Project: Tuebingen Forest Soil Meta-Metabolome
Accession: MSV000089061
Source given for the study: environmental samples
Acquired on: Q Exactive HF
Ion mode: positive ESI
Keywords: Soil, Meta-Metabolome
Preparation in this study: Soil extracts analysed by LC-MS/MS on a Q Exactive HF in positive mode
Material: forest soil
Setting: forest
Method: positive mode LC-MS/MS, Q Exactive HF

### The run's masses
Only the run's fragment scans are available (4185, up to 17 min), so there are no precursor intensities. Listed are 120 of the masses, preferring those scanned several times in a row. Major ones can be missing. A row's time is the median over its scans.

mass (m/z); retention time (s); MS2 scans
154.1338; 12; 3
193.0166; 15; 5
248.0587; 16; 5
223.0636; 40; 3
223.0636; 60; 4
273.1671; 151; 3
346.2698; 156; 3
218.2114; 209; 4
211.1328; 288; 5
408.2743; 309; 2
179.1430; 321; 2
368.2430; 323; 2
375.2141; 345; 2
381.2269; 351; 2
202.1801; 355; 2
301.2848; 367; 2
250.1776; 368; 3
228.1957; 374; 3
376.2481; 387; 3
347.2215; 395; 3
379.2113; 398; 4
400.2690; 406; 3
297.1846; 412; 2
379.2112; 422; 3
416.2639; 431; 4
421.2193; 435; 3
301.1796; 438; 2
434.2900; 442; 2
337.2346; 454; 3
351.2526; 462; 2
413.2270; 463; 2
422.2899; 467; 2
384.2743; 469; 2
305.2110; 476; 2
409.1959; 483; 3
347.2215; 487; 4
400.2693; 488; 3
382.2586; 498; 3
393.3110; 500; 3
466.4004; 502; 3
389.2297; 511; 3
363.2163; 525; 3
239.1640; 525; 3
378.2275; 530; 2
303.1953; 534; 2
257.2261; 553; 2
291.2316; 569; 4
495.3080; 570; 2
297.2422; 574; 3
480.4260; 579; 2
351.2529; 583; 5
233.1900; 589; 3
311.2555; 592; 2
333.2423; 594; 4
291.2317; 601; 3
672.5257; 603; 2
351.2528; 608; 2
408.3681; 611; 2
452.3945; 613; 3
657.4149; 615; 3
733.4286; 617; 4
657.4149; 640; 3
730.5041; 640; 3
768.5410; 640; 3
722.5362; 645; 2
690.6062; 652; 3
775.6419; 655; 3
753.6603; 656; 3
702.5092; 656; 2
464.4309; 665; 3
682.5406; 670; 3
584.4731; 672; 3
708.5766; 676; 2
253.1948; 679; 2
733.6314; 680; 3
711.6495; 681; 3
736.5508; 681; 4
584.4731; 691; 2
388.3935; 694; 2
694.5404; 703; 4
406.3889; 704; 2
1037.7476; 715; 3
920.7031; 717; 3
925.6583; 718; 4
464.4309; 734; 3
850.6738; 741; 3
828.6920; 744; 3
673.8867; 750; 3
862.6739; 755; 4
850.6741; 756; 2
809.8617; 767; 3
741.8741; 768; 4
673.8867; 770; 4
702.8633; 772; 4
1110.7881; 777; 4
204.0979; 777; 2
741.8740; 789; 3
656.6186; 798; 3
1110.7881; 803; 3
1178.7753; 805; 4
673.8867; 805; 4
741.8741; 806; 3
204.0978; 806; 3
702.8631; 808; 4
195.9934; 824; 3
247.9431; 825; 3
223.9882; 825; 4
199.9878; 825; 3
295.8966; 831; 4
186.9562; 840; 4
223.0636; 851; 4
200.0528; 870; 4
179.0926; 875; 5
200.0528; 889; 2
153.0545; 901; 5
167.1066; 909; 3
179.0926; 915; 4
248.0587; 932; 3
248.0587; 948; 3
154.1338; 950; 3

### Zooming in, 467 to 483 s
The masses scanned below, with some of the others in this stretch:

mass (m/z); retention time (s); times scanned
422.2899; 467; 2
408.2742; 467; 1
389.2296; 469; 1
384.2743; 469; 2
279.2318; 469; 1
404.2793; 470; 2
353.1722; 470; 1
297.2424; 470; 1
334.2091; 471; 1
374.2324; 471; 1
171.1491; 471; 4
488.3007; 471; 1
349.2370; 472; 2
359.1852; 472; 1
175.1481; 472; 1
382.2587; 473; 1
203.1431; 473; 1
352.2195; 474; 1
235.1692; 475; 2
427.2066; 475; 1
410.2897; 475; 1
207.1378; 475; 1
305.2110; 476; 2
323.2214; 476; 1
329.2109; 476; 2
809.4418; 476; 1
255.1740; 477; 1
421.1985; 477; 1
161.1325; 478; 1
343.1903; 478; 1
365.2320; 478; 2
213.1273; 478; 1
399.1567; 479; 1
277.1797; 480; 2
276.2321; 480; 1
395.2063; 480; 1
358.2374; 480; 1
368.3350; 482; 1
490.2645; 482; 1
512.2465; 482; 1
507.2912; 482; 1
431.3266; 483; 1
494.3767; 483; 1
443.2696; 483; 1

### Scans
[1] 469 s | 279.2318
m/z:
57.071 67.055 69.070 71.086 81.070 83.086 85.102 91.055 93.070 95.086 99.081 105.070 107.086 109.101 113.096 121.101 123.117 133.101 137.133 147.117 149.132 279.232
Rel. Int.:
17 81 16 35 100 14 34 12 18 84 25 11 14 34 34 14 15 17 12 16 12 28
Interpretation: The ion is C18H31O2+. Likely class: Fatty Acyls.

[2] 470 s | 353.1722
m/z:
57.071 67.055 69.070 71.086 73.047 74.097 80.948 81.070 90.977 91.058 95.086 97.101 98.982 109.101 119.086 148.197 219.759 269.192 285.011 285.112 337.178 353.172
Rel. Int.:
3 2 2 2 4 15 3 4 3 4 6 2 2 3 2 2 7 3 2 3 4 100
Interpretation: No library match. No formula scored well. Low-mass fragments fit 109.101 C8H13+, 95.086 C7H11+, 81.070 C6H9+, 74.097 C4H12N+, 67.055 C5H7+.

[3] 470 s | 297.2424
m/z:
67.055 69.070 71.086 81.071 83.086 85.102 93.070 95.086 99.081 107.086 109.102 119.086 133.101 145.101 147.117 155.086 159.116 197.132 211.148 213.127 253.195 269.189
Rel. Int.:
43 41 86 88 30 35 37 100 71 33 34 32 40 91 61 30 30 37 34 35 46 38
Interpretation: Fragment formulas: 147.117 C11H15+, 145.101 C11H13+, 99.081 C6H11O+, 95.086 C7H11+, 81.071 C6H9+, 71.086 C5H11+. The ion is C18H33O3+.

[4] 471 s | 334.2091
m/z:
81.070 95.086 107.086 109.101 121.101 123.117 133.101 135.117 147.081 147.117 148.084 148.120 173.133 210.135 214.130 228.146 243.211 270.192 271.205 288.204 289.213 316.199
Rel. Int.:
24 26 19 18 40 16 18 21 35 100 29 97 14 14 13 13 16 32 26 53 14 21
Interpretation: The ion is C20H29O4+. What was isolated is the M+1 isotope of that ion.

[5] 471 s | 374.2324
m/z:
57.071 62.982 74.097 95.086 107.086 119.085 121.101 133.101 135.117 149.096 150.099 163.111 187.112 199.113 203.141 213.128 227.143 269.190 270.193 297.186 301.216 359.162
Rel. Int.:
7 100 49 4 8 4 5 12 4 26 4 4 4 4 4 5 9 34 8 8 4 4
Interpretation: The ion is C22H32NO4+.

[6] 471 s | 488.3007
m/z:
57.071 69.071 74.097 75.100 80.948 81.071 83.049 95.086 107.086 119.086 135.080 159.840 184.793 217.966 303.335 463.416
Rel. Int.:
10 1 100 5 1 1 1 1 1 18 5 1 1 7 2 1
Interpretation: Best ion formula, uncertain: C28H42NO6+. This scan alone may not settle the call.

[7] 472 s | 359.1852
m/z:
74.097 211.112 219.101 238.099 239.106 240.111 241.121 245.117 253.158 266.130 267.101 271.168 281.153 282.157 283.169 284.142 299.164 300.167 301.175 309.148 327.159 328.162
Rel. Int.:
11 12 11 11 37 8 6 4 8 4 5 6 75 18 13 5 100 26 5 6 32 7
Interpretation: Likely formula C21H26O5 ([M+H]+, ion C21H27O5+).

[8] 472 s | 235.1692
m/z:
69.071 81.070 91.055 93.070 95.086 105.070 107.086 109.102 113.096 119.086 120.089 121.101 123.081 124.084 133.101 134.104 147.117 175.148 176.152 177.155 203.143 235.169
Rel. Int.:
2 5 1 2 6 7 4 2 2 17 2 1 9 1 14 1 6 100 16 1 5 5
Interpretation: The ion is C15H23O2+.
Possible structures (probability): COC(=O)C1CCC=C2C1CC1CC2C1(C)C as [M+H]+ 5% | C=C1C(O)CCC2C1(C)CCCC2(C)C(=O)OC as [M+H-H2O]+ 5% | C=CC1=CCCC2C1CCCC2(C)C(=O)OC as [M+H]+ 5% | COC(=O)C1(C)CC23CCC(O)C(C)(C)C2CC13 as [M+H-H2O]+ 5% | C=C(C)C1CCC2=CCCC(C(=O)OC)C2C1 as [M+H]+ 4% | something else 76%

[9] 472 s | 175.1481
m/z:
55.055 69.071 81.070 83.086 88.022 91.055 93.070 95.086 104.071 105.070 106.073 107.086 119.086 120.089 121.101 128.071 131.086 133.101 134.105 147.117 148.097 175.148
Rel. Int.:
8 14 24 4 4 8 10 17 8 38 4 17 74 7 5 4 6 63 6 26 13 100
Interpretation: The ion is C13H19+.
Possible structures for C13H20O [M+H-H2O]+ (probability): 2,5,5-trimethyl-1,3,6,7-tetrahydronaphthalen-2-ol, CC1(O)CC=C2C(=CCCC2(C)C)C1 12% | CC1=CC2=CC(O)CC(C)(C)C2CC1 (in silico) 3% | something else 85%

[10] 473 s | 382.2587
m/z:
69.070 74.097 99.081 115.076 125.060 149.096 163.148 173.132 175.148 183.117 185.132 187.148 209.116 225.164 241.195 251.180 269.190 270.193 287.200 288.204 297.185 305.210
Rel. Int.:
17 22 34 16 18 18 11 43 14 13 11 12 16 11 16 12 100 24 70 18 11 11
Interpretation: The ion is C21H36NO5+.

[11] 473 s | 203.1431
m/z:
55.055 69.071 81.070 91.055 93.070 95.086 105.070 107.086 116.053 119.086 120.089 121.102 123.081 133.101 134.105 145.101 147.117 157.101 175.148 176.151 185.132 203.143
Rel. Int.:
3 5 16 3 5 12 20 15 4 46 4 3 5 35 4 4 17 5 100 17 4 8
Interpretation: The ion is C14H19O+.

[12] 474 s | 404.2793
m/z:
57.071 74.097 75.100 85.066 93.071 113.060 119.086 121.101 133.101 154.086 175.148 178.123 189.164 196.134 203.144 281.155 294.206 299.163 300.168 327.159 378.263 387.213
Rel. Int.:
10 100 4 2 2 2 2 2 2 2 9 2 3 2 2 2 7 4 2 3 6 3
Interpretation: Best ion formula, uncertain: C24H38NO4+. Another ion of the same compound would help confirm this.

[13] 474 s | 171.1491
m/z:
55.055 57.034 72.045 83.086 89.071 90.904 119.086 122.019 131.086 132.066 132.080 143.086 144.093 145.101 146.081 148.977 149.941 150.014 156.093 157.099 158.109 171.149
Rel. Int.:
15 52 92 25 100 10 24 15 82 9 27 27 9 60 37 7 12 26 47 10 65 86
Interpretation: Assigned ions: 89.071 C3H9N2O+, 72.045 C3H6NO+. Likely formula C9H18N2O ([M+H]+, ion C9H19N2O+).

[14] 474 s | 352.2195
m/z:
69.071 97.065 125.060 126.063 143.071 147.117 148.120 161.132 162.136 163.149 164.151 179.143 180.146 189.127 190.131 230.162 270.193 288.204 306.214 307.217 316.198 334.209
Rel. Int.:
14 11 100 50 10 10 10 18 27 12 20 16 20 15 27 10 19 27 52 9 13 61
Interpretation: Best ion formula, uncertain: C20H31O5+. What was isolated is the M+1 isotope of that ion.

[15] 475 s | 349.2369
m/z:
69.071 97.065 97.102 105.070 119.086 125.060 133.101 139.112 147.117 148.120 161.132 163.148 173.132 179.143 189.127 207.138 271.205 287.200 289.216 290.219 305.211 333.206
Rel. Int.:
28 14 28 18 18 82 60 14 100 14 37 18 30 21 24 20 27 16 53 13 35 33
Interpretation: Fragments: 289.216 C19H29O2+, 147.117 C11H15+, 125.060 C7H9O2+. Likely formula C21H32O4 ([M+H]+, ion C21H33O4+).

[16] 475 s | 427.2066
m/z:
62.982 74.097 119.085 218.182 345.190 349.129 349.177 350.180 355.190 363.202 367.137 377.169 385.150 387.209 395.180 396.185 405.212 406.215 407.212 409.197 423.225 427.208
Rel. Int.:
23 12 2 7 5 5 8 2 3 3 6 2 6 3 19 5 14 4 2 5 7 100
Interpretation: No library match. No formula scored well. Mass differences fit H2O to 409.197, CH4O to 395.180. Low-mass fragments fit 119.085 C9H11+.

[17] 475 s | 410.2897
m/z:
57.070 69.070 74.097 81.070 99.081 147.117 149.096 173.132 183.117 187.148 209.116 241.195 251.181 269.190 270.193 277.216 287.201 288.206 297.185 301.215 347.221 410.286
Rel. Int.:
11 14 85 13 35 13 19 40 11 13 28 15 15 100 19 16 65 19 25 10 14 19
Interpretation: Fragments: 173.132 C13H17+, 99.081 C6H11O+. Best ion formula, uncertain: C23H40NO5+.

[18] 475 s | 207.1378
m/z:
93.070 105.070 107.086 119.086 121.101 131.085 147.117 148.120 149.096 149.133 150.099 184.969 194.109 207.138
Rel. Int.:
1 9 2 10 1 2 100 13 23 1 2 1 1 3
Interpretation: The ion is C13H19O2+.

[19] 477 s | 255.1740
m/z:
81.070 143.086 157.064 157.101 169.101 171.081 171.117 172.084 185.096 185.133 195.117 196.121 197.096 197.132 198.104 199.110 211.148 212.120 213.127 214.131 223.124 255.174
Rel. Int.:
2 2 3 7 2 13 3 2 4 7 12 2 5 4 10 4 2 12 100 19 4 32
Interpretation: The ion is C18H23O+.

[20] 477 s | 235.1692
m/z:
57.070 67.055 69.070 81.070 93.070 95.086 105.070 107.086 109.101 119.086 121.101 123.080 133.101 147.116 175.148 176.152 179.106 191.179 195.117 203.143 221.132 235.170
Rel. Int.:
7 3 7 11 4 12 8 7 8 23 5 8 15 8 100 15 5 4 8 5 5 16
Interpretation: Fragment formulas: 175.148 C13H19+, 123.080 C8H11O+, 119.086 C9H11+, 109.101 C8H13+, 95.086 C7H11+, 81.070 C6H9+. Likely formula C15H22O2 ([M+H]+, ion C15H23O2+).
Possible structures for C15H22O2 [M+H]+ (probability): C=CC1=CCCC2C1CCCC2(C)C(=O)OC 5% | COC(=O)C1CCC=C2C1CC1CC2C1(C)C 3% | methyl (5S,7R)-3-prop-1-en-2-yladamantane-1-carboxylate, C=C(C)C12CC3CC(C1)CC(C(=O)OC)(C3)C2 3% | something else 89%

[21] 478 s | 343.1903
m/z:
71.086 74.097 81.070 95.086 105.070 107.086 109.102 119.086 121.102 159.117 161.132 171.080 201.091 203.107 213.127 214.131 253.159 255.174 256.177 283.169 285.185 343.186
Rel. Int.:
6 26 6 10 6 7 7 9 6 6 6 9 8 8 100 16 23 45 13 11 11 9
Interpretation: Assigned product ions: 285.185 C19H25O2+, 255.174 C18H23O+, 253.159 C18H21O+, 213.127 C15H17O+. Likely formula C21H26O4 ([M+H]+, ion C21H27O4+).

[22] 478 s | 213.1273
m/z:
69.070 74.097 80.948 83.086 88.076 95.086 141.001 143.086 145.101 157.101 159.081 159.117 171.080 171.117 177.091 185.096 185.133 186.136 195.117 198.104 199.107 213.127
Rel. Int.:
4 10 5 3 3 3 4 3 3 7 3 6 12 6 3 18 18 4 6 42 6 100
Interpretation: The ion is C15H17O+.

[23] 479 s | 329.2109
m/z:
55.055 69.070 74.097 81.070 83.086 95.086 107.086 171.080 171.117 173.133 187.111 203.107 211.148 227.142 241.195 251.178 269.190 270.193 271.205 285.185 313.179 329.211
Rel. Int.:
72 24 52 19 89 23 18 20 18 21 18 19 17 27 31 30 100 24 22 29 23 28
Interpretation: Assigned ions: 269.190 C19H25O+, 83.086 C6H11+. Likely formula C21H28O3 ([M+H]+, ion C21H29O3+).
Possible structures for C21H28O3 [M+H]+ (probability): CC1OC2OC(=O)C(C)c3c(C4(C)CCCC(C)(C)C4)ccc1c32 12% | COC(=O)C12CCCC(C)(C)C1CC(=O)c1cc(C(C)C)ccc12 (in silico) 9% | methyl 7-oxodehydroabietate, COC(=O)C1(C)CCCC2(C)c3ccc(C(C)C)cc3C(=O)CC12 6% | COC(=O)C1(C)CCCC2(C)c3cc(O)c(C(C)C)cc3C=CC12 6% | COC(=O)C1(C)CCCC2(C)C3=CCC4CC3(C=C4C=O)CCC12 5% | something else 62%

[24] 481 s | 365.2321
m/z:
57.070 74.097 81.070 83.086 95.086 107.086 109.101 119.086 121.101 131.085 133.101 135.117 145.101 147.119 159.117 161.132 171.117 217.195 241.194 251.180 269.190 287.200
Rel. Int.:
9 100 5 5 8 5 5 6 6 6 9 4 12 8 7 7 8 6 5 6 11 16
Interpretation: Likely formula C21H32O5 ([M+H]+, ion C21H33O5+). Some main peaks are unassigned, so the spectrum may be mixed.

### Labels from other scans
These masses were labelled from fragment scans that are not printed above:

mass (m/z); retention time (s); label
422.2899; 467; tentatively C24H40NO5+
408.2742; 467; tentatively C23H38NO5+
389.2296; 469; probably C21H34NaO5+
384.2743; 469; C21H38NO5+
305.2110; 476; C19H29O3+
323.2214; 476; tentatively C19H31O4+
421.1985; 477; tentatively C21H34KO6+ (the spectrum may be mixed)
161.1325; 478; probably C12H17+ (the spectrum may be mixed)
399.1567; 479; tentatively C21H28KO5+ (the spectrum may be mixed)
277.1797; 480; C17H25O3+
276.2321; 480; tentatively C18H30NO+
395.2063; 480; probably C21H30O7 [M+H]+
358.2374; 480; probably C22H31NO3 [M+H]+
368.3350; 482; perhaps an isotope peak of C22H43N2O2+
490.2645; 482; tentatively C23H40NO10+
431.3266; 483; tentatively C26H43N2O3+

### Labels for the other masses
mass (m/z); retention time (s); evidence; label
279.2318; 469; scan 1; C18H31O2+
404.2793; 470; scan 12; tentatively C24H38NO4+
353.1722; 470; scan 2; unlabelled
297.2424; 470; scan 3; C18H33O3+
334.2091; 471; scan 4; perhaps an isotope peak of C20H29O4+
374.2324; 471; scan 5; C22H32NO4+
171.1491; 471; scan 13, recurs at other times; probably C9H18N2O [M+H]+ (perhaps background, or a peak's tail)
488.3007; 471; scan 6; tentatively C28H42NO6+
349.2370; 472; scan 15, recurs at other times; probably C21H32O4 [M+H]+ (perhaps background, or a peak's tail)
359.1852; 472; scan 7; probably C21H26O5 [M+H]+
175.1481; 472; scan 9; C13H19+
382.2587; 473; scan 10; C21H36NO5+
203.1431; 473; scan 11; C14H19O+
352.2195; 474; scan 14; perhaps an isotope peak of C20H31O5+
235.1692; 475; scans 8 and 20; probably C15H22O2 [M+H]+
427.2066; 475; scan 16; unlabelled
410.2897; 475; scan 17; tentatively C23H40NO5+
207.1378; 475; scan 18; C13H19O2+
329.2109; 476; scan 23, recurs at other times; probably C21H28O3 [M+H]+ (perhaps background, or a peak's tail)
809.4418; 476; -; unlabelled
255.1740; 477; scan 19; C18H23O+
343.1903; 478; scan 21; probably C21H26O4 [M+H]+
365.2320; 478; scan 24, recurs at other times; probably C21H32O5 [M+H]+ (the spectrum may be mixed) (perhaps background, or a peak's tail)
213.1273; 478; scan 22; C15H17O+
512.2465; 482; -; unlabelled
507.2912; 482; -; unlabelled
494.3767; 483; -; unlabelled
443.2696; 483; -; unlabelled